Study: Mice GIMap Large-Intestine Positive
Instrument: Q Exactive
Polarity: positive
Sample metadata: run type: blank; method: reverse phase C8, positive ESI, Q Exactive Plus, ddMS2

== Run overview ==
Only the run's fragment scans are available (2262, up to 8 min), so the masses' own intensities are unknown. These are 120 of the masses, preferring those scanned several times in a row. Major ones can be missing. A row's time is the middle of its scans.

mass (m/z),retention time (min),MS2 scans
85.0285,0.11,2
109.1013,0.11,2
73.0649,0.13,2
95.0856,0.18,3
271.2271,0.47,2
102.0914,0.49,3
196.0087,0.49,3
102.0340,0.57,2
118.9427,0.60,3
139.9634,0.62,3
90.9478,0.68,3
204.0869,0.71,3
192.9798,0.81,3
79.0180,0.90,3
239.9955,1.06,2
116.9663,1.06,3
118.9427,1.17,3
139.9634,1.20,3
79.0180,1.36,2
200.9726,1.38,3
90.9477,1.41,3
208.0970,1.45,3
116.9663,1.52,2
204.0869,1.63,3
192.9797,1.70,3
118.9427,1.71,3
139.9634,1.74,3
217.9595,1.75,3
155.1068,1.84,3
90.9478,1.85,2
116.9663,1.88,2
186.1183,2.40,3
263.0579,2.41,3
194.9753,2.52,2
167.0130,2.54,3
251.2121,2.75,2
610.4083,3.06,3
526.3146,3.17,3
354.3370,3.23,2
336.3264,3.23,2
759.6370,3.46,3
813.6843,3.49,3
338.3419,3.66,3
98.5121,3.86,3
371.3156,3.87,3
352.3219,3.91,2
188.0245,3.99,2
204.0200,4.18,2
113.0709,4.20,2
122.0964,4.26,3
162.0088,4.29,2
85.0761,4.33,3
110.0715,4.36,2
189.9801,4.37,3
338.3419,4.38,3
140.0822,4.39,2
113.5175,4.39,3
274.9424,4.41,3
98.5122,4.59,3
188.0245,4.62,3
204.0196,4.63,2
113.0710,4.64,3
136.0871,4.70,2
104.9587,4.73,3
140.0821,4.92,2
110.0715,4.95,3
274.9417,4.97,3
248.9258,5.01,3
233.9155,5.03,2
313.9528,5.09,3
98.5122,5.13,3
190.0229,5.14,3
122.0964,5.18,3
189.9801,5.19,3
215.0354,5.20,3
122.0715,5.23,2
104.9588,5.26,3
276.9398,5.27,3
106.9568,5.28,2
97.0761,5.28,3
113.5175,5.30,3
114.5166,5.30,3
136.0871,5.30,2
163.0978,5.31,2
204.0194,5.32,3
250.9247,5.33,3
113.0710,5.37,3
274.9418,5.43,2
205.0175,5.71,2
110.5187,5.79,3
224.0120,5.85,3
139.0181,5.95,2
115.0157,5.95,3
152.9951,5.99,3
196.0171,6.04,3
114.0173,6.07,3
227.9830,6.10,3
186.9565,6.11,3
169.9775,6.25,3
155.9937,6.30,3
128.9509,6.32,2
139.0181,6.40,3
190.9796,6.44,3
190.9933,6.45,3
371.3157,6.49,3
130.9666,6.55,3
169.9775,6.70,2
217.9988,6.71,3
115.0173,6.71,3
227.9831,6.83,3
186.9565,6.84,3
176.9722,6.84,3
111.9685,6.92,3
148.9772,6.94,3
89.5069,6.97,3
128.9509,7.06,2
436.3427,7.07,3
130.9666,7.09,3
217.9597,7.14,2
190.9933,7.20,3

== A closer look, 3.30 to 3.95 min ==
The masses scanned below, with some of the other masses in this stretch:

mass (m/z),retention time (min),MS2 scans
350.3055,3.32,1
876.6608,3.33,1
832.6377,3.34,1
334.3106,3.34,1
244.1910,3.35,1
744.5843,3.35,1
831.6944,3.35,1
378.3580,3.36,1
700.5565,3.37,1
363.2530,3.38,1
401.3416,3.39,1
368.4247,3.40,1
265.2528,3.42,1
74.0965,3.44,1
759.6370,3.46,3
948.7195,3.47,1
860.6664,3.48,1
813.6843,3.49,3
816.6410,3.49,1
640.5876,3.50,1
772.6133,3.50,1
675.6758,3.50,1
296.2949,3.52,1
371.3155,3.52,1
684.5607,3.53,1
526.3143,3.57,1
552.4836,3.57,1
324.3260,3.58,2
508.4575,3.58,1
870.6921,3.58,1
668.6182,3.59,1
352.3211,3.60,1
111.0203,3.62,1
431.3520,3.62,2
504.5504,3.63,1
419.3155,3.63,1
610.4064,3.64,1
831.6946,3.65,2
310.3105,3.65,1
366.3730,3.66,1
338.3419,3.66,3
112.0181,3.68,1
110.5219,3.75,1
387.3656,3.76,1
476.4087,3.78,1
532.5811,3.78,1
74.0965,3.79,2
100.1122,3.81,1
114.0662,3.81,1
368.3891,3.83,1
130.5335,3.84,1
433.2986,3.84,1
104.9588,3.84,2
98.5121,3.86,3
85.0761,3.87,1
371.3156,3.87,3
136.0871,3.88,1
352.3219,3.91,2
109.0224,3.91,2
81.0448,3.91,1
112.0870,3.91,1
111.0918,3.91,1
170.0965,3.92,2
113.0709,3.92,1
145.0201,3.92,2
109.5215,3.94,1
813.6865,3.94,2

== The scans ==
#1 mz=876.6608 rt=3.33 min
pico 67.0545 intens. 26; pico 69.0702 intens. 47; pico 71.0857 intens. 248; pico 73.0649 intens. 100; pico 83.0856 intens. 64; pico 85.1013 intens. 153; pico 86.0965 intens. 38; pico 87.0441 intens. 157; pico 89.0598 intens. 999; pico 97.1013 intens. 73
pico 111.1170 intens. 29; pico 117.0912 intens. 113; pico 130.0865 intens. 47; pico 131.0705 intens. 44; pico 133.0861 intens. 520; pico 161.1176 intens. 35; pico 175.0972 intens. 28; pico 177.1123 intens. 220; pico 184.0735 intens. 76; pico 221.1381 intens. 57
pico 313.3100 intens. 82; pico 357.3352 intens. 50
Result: Tentatively CCCCCCCCCCCCCCCCOCCOCCOCCOCCOCCOCCOCCOCCOCCOCCOCCOCCOCCOCCO or a related isomer (C44H90O15, [M+NH4]+).
Possible structures for C44H90O15 [M+NH4]+ (probability):
- CCCCCCCCCCCCCCCCOCCOCCOCCOCCOCCOCCOCCOCCOCCOCCOCCOCCOCCOCCO 43%
- none of these 57%
Annotated peaks:
- 69.0702 C5H9+
- 71.0857 C5H11+
- 73.0649 C4H9O+
- 83.0856 C6H11+
- 85.1013 C6H13+
- 87.0441 C4H7O2+
- 89.0598 C4H9O2+
- 97.1013 C7H13+
- 117.0912 C6H13O2+
- 131.0705 C6H11O3+
- 133.0861 C6H13O3+
- 177.1123 C8H17O4+
- 221.1381 C10H21O5+
- 313.3100 C20H41O2+

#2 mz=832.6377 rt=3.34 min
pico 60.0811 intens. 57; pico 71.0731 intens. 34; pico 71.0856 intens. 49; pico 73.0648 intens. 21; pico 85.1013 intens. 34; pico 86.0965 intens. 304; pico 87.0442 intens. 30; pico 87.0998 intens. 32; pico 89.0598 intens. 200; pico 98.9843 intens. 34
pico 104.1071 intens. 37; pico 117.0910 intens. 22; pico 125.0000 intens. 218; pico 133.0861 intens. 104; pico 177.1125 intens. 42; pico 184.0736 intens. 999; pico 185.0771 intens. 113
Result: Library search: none. No formula scored well. Fragments with one fitting formula: 133.0861 C6H13O3+, 89.0598 C4H9O2+, 86.0965 C5H12N+, 60.0811 C3H10N+.

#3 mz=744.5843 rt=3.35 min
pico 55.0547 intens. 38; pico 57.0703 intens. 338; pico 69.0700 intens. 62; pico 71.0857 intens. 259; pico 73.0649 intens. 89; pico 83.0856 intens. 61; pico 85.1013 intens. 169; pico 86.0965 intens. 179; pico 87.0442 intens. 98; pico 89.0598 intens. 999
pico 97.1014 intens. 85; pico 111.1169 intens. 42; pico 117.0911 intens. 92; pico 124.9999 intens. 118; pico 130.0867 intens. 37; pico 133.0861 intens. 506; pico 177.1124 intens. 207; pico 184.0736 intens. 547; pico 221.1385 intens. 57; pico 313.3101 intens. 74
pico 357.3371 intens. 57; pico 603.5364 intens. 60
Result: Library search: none. No formula scored well. Fragments with one fitting formula: 133.0861 C6H13O3+, 117.0911 C6H13O2+, 97.1014 C7H13+, 89.0598 C4H9O2+, 87.0442 C4H7O2+, 86.0965 C5H12N+, 85.1013 C6H13+, 83.0856 C6H11+, 73.0649 C4H9O+, 71.0857 C5H11+, 69.0700 C5H9+, 57.0703 C4H9+.

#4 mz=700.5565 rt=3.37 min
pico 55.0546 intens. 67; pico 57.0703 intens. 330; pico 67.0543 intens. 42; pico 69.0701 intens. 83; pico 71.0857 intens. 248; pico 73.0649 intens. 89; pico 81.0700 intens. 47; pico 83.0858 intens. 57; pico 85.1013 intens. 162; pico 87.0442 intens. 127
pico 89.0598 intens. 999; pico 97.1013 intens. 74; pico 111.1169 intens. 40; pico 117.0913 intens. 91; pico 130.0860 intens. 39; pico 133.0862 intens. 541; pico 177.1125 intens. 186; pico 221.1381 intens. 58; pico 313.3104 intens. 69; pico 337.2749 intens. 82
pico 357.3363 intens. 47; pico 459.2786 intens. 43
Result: Tentatively CCCCCCCCCCCCCCCCOCCOCCOCCOCCOCCOCCOCCOCCOCCOCCO or a related isomer (C36H74O11, [M+NH4]+).
Annotated peaks:
- 55.0546 C4H7+
- 57.0703 C4H9+
- 67.0543 C5H7+
- 69.0701 C5H9+
- 71.0857 C5H11+
- 73.0649 C4H9O+
- 81.0700 C6H9+
- 83.0858 C6H11+
- 85.1013 C6H13+
- 87.0442 C4H7O2+
- 89.0598 C4H9O2+
- 97.1013 C7H13+
- 111.1169 C8H15+
- 117.0913 C6H13O2+
- 133.0862 C6H13O3+
- 177.1125 C8H17O4+
- 221.1381 C10H21O5+
- 313.3104 C20H41O2+
- 337.2749 C21H37O3+
- 357.3363 C22H45O3+

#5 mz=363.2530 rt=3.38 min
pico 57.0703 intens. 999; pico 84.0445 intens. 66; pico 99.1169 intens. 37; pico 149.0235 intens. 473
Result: Tentatively Diheptyl phthalate, CCCCCCCOC(=O)c1ccccc1C(=O)OCCCCCCC or a related isomer (C22H34O4, [M+H]+).
Annotated peaks:
- 57.0703 C4H9+
- 149.0235 C8H5O3+

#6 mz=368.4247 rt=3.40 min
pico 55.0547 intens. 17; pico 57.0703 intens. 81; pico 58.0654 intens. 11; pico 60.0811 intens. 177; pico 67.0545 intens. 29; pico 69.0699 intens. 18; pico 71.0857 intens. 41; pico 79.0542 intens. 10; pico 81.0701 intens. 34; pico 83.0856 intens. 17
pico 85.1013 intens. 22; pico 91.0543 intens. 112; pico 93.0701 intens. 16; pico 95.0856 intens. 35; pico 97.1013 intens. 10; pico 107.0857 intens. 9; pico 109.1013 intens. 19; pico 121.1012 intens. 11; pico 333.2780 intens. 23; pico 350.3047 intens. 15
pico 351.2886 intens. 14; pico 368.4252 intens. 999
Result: Likely docosyl(trimethyl)azanium, CCCCCCCCCCCCCCCCCCCCCC[N+](C)(C)C or a close isomer (C25H54N, [M]+). Likely class: Organonitrogen compounds.
Annotated peaks:
- 55.0547 C4H7+
- 57.0703 C4H9+
- 58.0654 C3H8N+
- 60.0811 C3H10N+
- 69.0699 C5H9+
- 71.0857 C5H11+
- 83.0856 C6H11+
- 85.1013 C6H13+
- 97.1013 C7H13+
- 368.4252 C25H54N+ precursor

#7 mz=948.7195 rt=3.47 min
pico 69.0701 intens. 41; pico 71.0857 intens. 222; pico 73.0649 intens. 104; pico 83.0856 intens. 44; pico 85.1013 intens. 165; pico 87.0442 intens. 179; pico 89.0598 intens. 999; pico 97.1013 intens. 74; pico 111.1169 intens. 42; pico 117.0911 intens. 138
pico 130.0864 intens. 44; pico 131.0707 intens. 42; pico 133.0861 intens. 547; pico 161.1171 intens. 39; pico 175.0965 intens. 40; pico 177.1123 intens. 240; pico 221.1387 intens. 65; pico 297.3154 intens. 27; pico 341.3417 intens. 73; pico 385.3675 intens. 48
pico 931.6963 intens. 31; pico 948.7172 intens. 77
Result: Ion C48H102NO16+, likely [M+NH4]+ of C48H98O16; structure open.
Possible structures for C48H98O16 [M+NH4]+ (probability):
- CCCCCCCCCCCCCCCCCCOCCOCCOCCOCCOCCOCCOCCOCCOCCOCCOCCOCCOCCOCCOCCO 48%
- none of these 52%
Annotated peaks:
- 69.0701 C5H9+
- 71.0857 C5H11+
- 73.0649 C4H9O+
- 83.0856 C6H11+
- 85.1013 C6H13+
- 87.0442 C4H7O2+
- 89.0598 C4H9O2+
- 97.1013 C7H13+
- 111.1169 C8H15+
- 117.0911 C6H13O2+
- 131.0707 C6H11O3+
- 133.0861 C6H13O3+
- 175.0965 C8H15O4+
- 177.1123 C8H17O4+
- 221.1387 C10H21O5+
- 341.3417 C22H45O2+
- 385.3675 C24H49O3+
- 948.7172 C48H102NO16+ precursor

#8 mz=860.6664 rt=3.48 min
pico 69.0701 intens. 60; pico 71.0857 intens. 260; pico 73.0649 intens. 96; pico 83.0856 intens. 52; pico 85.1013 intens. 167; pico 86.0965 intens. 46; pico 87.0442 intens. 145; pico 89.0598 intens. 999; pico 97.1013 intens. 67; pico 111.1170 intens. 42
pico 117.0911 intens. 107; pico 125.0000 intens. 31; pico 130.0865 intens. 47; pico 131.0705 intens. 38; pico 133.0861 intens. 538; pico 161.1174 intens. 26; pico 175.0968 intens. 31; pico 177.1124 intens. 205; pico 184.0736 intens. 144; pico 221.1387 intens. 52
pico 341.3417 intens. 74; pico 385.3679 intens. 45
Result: Ion C44H94NO14+, likely [M+NH4]+ of C44H90O14; structure open.
Possible structures for C44H90O14 [M+NH4]+ (probability):
- CCCCCCCCCCCCCCCCCCOCCOCCOCCOCCOCCOCCOCCOCCOCCOCCOCCOCCOCCO 51%
- none of these 49%
Annotated peaks:
- 69.0701 C5H9+
- 71.0857 C5H11+
- 73.0649 C4H9O+
- 83.0856 C6H11+
- 85.1013 C6H13+
- 87.0442 C4H7O2+
- 89.0598 C4H9O2+
- 97.1013 C7H13+
- 111.1170 C8H15+
- 117.0911 C6H13O2+
- 133.0861 C6H13O3+
- 177.1124 C8H17O4+
- 221.1387 C10H21O5+
- 341.3417 C22H45O2+
- 385.3679 C24H49O3+

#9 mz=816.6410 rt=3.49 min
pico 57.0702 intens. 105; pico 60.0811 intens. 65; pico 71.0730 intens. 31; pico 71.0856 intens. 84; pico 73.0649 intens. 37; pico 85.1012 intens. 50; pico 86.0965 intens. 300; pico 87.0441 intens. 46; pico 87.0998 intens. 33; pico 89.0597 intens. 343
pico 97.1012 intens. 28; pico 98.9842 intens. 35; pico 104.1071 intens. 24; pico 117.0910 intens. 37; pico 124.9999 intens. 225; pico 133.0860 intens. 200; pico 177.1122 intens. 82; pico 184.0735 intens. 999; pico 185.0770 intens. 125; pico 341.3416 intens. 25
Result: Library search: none. No formula scored well. Fragments with one fitting formula: 133.0860 C6H13O3+, 89.0597 C4H9O2+, 86.0965 C5H12N+, 71.0856 C5H11+, 60.0811 C3H10N+, 57.0702 C4H9+.

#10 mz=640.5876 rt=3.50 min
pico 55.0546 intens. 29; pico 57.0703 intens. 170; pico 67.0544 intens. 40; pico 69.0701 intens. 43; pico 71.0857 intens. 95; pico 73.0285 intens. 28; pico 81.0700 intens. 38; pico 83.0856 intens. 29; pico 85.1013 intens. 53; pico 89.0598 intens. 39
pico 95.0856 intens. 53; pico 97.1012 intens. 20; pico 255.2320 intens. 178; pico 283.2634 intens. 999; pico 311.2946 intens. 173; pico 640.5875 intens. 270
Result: Tentative composition C39H78NO5+.
Annotated peaks:
- 57.0703 C4H9+
- 69.0701 C5H9+
- 71.0857 C5H11+
- 85.1013 C6H13+
- 95.0856 C7H11+
- 255.2320 C16H31O2+
- 283.2634 C18H35O2+
- 311.2946 C20H39O2+
- 640.5875 C39H78NO5+ precursor

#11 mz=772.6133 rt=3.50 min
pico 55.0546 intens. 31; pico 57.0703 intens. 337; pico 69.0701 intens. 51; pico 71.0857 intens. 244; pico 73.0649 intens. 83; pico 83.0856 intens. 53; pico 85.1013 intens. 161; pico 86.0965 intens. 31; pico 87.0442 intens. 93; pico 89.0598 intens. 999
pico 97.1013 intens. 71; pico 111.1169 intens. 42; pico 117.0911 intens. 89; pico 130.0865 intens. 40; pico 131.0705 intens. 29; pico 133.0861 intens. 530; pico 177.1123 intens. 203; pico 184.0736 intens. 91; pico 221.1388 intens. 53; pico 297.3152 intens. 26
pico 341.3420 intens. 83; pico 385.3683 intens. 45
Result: Tentatively CCCCCCCCCCCCCCCCCCOCCOCCOCCOCCOCCOCCOCCOCCOCCOCCOCCO or a related isomer (C40H82O12, [M+NH4]+).
Annotated peaks:
- 57.0703 C4H9+
- 69.0701 C5H9+
- 71.0857 C5H11+
- 73.0649 C4H9O+
- 83.0856 C6H11+
- 85.1013 C6H13+
- 87.0442 C4H7O2+
- 89.0598 C4H9O2+
- 97.1013 C7H13+
- 111.1169 C8H15+
- 117.0911 C6H13O2+
- 133.0861 C6H13O3+
- 177.1123 C8H17O4+
- 221.1388 C10H21O5+
- 341.3420 C22H45O2+
- 385.3683 C24H49O3+

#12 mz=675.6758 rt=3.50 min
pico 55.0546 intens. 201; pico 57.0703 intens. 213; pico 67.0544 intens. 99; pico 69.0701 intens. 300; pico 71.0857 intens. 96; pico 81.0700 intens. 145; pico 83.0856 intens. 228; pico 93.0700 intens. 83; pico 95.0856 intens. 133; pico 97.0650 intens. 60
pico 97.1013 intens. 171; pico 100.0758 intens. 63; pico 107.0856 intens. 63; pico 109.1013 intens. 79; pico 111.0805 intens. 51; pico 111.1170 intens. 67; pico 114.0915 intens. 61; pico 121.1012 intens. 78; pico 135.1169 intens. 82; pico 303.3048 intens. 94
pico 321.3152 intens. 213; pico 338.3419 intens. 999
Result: The ion is C44H87N2O2+.
Annotated peaks:
- 55.0546 C4H7+
- 57.0703 C4H9+
- 67.0544 C5H7+
- 69.0701 C5H9+
- 71.0857 C5H11+
- 81.0700 C6H9+
- 83.0856 C6H11+
- 93.0700 C7H9+
- 95.0856 C7H11+
- 97.0650 C6H9O+
- 97.1013 C7H13+
- 100.0758 C5H10NO+
- 107.0856 C8H11+
- 109.1013 C8H13+
- 111.0805 C7H11O+
- 111.1170 C8H15+
- 114.0915 C6H12NO+
- 121.1012 C9H13+
- 135.1169 C10H15+
- 303.3048 C22H39+
- 321.3152 C22H41O+
- 338.3419 C22H44NO+

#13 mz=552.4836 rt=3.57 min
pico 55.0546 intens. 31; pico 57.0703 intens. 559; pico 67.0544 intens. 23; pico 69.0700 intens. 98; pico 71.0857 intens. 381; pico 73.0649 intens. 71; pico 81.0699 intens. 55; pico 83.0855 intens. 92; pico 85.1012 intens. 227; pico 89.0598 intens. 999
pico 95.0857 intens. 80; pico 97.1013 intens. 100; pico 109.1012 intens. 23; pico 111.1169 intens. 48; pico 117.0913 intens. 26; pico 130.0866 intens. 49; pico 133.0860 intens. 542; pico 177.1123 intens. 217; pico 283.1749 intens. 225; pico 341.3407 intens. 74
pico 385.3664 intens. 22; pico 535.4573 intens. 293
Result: Tentatively CCCCCCCCCCCCCCCCCCOCCOCCOCCOCCOCCOCCO or a related isomer (C30H62O7, [M+NH4]+). Likely class: Organooxygen compounds.
Annotated peaks:
- 57.0703 C4H9+
- 69.0700 C5H9+
- 71.0857 C5H11+
- 73.0649 C4H9O+
- 81.0699 C6H9+
- 83.0855 C6H11+
- 85.1012 C6H13+
- 95.0857 C7H11+
- 97.1013 C7H13+
- 111.1169 C8H15+
- 283.1749 C12H27O7+
- 535.4573 C30H63O7+ (loss of NH3)

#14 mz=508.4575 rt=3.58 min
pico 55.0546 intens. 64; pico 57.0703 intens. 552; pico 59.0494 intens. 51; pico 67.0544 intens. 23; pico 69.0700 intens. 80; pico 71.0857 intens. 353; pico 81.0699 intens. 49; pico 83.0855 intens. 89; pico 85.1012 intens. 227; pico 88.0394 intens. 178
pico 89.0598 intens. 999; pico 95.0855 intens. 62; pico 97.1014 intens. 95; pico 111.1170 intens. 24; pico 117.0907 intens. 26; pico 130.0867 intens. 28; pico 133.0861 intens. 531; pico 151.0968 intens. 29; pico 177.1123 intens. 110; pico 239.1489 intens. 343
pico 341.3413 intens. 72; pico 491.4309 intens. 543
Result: Tentatively 2-[2-[2-[2-(2-octadecoxyethoxy)ethoxy]ethoxy]ethoxy]ethanol, CCCCCCCCCCCCCCCCCCOCCOCCOCCOCCOCCO or a related isomer (C28H58O6, [M+NH4]+).
Annotated peaks:
- 55.0546 C4H7+
- 57.0703 C4H9+
- 59.0494 C3H7O+
- 69.0700 C5H9+
- 71.0857 C5H11+
- 81.0699 C6H9+
- 83.0855 C6H11+
- 85.1012 C6H13+
- 95.0855 C7H11+
- 97.1014 C7H13+
- 239.1489 C10H23O6+
- 491.4309 C28H59O6+ (loss of NH3)

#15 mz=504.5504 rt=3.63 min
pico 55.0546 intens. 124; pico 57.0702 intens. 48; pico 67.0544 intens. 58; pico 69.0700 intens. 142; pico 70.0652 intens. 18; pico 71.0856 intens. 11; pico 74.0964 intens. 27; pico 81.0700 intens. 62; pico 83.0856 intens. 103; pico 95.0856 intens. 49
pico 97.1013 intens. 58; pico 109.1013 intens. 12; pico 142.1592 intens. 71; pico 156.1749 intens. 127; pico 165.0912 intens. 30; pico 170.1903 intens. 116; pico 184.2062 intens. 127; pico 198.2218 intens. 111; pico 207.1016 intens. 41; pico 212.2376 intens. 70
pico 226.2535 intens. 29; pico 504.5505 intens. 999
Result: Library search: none. Ranked ion formulas (unconfirmed): C35H70N+ 0.78. Assuming C35H70N+: fragments: 226.2535 C15H32N+, 212.2376 C14H30N+, 198.2218 C13H28N+, 184.2062 C12H26N+, 170.1903 C11H24N+, 156.1749 C10H22N+, 142.1592 C9H20N+, 109.1013 C8H13+, 97.1013 C7H13+, 95.0856 C7H11+, 83.0856 C6H11+, 81.0700 C6H9+, 74.0964 C4H12N+, 71.0856 C5H11+, 70.0652 C4H8N+, 69.0700 C5H9+, 67.0544 C5H7+, 57.0702 C4H9+, 55.0546 C4H7+.

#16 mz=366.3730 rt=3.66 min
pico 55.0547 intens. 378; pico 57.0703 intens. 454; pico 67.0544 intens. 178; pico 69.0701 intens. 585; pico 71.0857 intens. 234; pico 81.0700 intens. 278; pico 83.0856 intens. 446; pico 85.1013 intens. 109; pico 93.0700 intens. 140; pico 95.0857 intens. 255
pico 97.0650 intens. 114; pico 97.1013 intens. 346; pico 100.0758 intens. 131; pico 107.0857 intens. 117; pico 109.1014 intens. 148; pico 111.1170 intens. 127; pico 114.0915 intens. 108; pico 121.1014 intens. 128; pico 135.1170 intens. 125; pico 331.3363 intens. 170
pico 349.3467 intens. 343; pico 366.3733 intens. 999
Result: The ion is C24H48NO+. Likely class: Fatty Acyls.
Annotated peaks:
- 55.0547 C4H7+
- 57.0703 C4H9+
- 67.0544 C5H7+
- 69.0701 C5H9+
- 71.0857 C5H11+
- 81.0700 C6H9+
- 83.0856 C6H11+
- 85.1013 C6H13+
- 93.0700 C7H9+
- 95.0857 C7H11+
- 97.0650 C6H9O+
- 97.1013 C7H13+
- 100.0758 C5H10NO+
- 107.0857 C8H11+
- 109.1014 C8H13+
- 111.1170 C8H15+
- 114.0915 C6H12NO+
- 121.1014 C9H13+
- 135.1170 C10H15+
- 331.3363 C24H43+ (loss of H2O + NH3)
- 349.3467 C24H45O+ (loss of NH3)
- 366.3733 C24H48NO+ precursor

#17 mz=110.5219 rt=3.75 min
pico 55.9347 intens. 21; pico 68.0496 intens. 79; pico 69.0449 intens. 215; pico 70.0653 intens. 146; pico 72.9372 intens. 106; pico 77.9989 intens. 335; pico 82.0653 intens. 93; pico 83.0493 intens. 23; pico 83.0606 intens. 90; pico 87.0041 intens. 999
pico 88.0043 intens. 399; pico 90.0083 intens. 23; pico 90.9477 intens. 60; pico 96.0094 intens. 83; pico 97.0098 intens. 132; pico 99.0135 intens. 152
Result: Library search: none. No formula scored well.

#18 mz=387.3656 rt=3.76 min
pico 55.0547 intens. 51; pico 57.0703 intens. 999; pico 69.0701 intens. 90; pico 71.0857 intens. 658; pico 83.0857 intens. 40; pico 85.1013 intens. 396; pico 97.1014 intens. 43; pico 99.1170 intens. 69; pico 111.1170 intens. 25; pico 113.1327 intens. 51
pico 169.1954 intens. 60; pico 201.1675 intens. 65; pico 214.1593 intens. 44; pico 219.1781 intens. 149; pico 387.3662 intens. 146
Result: Ion C24H51OS+, likely [M+H]+ of C24H50OS; structure open.
Possible structures for C24H50OS [M+H]+ (probability):
- 1-dodecylsulfinyldodecane, CCCCCCCCCCCCS(=O)CCCCCCCCCCCC 49%
- 5-dodecan-5-ylsulfinyldodecane, CCCCCCCC(CCCC)S(=O)C(CCCC)CCCCCCC 6%
- none of these 45%
Annotated peaks:
- 55.0547 C4H7+
- 57.0703 C4H9+
- 69.0701 C5H9+
- 71.0857 C5H11+
- 83.0857 C6H11+
- 85.1013 C6H13+
- 97.1014 C7H13+
- 99.1170 C7H15+
- 113.1327 C8H17+
- 169.1954 C12H25+
- 201.1675 C12H25S+ (loss of C12H26O)
- 219.1781 C12H27OS+ (loss of C12H24)
- 387.3662 C24H51OS+ precursor

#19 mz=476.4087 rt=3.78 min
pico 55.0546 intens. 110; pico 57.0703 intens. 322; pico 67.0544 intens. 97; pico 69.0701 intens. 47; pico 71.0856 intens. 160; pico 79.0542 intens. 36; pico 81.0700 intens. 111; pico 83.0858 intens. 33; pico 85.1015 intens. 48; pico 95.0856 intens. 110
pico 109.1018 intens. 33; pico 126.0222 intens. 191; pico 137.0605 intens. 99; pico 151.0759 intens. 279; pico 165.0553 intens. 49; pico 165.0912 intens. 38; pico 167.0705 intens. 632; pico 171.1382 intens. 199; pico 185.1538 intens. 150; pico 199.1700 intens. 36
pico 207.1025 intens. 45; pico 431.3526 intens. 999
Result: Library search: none. No formula scored well. Fragments with one fitting formula: 171.1382 C10H19O2+, 167.0705 C9H11O3+, 151.0759 C9H11O2+, 95.0856 C7H11+, 81.0700 C6H9+, 71.0856 C5H11+, 67.0544 C5H7+, 57.0703 C4H9+, 55.0546 C4H7+.

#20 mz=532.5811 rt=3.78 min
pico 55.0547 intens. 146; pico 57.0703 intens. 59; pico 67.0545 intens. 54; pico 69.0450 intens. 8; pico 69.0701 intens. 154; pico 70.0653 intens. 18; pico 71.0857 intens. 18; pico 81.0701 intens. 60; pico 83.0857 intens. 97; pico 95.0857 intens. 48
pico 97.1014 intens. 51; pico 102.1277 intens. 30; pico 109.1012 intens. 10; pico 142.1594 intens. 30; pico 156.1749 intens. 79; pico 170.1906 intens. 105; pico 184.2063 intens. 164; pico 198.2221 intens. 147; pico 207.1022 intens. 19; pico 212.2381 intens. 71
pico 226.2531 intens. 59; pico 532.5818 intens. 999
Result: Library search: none. Ranked ion formulas (unconfirmed): C37H74N+ 0.70. Assuming C37H74N+: fragment formulas: 226.2531 C15H32N+, 212.2381 C14H30N+, 198.2221 C13H28N+, 184.2063 C12H26N+, 170.1906 C11H24N+, 156.1749 C10H22N+, 142.1594 C9H20N+, 109.1012 C8H13+, 102.1277 C6H16N+, 97.1014 C7H13+, 95.0857 C7H11+, 83.0857 C6H11+, 81.0701 C6H9+, 71.0857 C5H11+, 70.0653 C4H8N+, 69.0701 C5H9+, 67.0545 C5H7+, 57.0703 C4H9+, 55.0547 C4H7+.

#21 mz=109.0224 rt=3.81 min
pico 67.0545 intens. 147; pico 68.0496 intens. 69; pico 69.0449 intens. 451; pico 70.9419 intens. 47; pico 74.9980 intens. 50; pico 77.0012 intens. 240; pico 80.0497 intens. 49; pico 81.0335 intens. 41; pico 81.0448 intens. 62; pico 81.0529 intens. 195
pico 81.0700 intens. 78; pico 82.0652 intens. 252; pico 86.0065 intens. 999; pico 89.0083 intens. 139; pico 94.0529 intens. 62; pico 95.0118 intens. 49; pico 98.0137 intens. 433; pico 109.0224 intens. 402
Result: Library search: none. No formula scored well.

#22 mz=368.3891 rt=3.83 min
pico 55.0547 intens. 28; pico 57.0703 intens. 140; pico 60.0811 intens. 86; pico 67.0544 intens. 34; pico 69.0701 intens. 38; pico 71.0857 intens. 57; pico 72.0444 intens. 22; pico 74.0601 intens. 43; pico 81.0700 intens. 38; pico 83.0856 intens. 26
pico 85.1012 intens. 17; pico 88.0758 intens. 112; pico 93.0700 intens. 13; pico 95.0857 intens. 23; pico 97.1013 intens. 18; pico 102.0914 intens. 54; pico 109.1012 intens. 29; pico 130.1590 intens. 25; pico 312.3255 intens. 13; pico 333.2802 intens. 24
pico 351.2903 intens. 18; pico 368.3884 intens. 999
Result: Tentatively tetracosanamide, CCCCCCCCCCCCCCCCCCCCCCCC(N)=O or a related isomer (C24H49NO, [M+H]+). Likely class: Fatty Acyls.
Possible structures for C24H49NO [M+H]+ (probability):
- tetracosanamide, CCCCCCCCCCCCCCCCCCCCCCCC(N)=O 38%
- none of these 62%
Annotated peaks:
- 55.0547 C4H7+
- 57.0703 C4H9+
- 60.0811 C3H10N+
- 67.0544 C5H7+
- 69.0701 C5H9+
- 71.0857 C5H11+
- 72.0444 C3H6NO+
- 74.0601 C3H8NO+
- 81.0700 C6H9+
- 83.0856 C6H11+
- 85.1012 C6H13+
- 88.0758 C4H10NO+
- 93.0700 C7H9+
- 95.0857 C7H11+
- 97.1013 C7H13+
- 102.0914 C5H12NO+
- 109.1012 C8H13+
- 130.1590 C8H20N+
- 368.3884 C24H50NO+ precursor

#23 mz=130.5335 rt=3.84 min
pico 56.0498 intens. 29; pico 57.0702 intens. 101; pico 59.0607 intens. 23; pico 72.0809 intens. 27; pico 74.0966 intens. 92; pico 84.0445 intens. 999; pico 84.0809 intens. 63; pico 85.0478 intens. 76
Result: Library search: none. No formula scored well.

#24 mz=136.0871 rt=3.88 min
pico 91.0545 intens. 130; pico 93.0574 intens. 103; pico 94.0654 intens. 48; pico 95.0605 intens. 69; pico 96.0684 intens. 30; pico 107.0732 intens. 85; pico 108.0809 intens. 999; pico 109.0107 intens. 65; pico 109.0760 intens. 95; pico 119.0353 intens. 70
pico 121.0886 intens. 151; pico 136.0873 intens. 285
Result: The ion is C7H10N3+.

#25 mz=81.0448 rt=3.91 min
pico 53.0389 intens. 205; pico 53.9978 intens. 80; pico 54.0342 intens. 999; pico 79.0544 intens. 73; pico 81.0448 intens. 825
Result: Ion C4H5N2+, likely [M+H]+ of C4H4N2; structure open.
Possible structures (probability):
- Pyrimidine, c1cncnc1 as [M+H]+ 18%
- 1H-imidazol-5-ylmethanol, OCc1cnc[nH]1 as [M+H-H2O]+ 7%
- Pyrazine, c1cnccn1 as [M+H]+ 3%
- none of these 72%
Annotated peaks:
- 54.0342 C3H4N+ (loss of HCN)
- 81.0448 C4H5N2+ precursor

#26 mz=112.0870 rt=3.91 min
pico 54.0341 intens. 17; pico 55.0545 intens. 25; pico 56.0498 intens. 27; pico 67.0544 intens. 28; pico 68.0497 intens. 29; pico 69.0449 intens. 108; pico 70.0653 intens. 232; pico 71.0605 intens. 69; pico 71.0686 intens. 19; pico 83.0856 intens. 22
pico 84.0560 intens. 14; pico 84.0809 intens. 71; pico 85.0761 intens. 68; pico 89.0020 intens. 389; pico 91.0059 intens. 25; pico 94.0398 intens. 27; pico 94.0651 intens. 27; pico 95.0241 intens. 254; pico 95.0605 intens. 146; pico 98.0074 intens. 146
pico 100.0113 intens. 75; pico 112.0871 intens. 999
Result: Ion C5H10N3+, likely [M+H]+ of C5H9N3; structure open.

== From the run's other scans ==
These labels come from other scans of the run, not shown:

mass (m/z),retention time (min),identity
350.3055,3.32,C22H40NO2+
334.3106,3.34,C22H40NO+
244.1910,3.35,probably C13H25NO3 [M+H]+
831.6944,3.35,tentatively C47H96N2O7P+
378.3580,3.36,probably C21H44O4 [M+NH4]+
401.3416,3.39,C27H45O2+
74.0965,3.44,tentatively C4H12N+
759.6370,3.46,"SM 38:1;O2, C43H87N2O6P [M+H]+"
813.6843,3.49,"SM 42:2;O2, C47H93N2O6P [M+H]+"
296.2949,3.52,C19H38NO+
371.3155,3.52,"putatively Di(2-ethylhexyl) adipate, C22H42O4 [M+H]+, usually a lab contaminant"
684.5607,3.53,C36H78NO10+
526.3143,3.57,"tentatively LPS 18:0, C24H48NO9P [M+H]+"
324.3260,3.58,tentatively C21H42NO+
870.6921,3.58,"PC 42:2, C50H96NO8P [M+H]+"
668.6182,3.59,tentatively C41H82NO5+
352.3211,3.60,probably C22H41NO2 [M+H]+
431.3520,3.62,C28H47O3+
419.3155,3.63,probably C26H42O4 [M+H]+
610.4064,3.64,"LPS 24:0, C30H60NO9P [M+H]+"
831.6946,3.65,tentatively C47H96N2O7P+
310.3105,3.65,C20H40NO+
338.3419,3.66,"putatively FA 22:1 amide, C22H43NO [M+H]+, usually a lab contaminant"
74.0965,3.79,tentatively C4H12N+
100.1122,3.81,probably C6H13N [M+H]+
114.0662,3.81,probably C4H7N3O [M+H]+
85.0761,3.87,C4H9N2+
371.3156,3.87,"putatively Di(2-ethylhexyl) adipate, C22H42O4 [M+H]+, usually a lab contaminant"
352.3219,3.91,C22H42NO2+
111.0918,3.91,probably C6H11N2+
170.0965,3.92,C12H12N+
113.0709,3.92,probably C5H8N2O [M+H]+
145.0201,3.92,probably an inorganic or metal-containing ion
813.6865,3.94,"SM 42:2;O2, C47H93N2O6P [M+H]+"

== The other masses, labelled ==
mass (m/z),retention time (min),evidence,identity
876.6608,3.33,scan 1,"tentatively CCCCCCCCCCCCCCCCOCCOCCOCCOCCOCCOCCOCCOCCOCCOCCOCCOCCOCCOCCO or an isomer, C44H90O15 [M+NH4]+, usually a lab contaminant"
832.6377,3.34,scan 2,unassigned
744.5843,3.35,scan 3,unassigned
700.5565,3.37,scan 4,"tentatively CCCCCCCCCCCCCCCCOCCOCCOCCOCCOCCOCCOCCOCCOCCOCCO or an isomer, C36H74O11 [M+NH4]+, usually a lab contaminant"
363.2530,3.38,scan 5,"tentatively Diheptyl phthalate or an isomer, C22H34O4 [M+H]+, usually a lab contaminant"
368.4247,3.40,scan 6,"likely docosyl(trimethyl)azanium or an isomer, C25H54N [M]+, usually a lab contaminant"
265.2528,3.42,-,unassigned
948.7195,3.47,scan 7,probably C48H98O16 [M+NH4]+
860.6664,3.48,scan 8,probably C44H90O14 [M+NH4]+
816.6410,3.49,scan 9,unassigned
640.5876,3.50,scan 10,tentatively C39H78NO5+
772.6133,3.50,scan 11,"tentatively CCCCCCCCCCCCCCCCCCOCCOCCOCCOCCOCCOCCOCCOCCOCCOCCOCCO or an isomer, C40H82O12 [M+NH4]+, usually a lab contaminant"
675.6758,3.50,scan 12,C44H87N2O2+
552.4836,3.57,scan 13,"tentatively CCCCCCCCCCCCCCCCCCOCCOCCOCCOCCOCCOCCO or an isomer, C30H62O7 [M+NH4]+, usually a lab contaminant"
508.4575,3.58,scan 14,"tentatively 2-[2-[2-[2-(2-octadecoxyethoxy)ethoxy]ethoxy]ethoxy]ethanol or an isomer, C28H58O6 [M+NH4]+, usually a lab contaminant"
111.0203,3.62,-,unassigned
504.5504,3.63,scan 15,unassigned
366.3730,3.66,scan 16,C24H48NO+
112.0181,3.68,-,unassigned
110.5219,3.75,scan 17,unassigned
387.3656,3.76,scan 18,probably C24H50OS [M+H]+
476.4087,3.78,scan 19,unassigned
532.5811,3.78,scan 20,unassigned
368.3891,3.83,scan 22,"tentatively tetracosanamide or an isomer, C24H49NO [M+H]+, usually a lab contaminant"
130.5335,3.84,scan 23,unassigned
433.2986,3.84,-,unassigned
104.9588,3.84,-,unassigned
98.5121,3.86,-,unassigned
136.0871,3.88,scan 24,probably C7H10N3+
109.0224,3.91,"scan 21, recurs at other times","unassigned (perhaps background, or a peak's tail)"
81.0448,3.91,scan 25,probably C4H4N2 [M+H]+
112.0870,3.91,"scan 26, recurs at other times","probably C5H9N3 [M+H]+ (perhaps background, or a peak's tail)"
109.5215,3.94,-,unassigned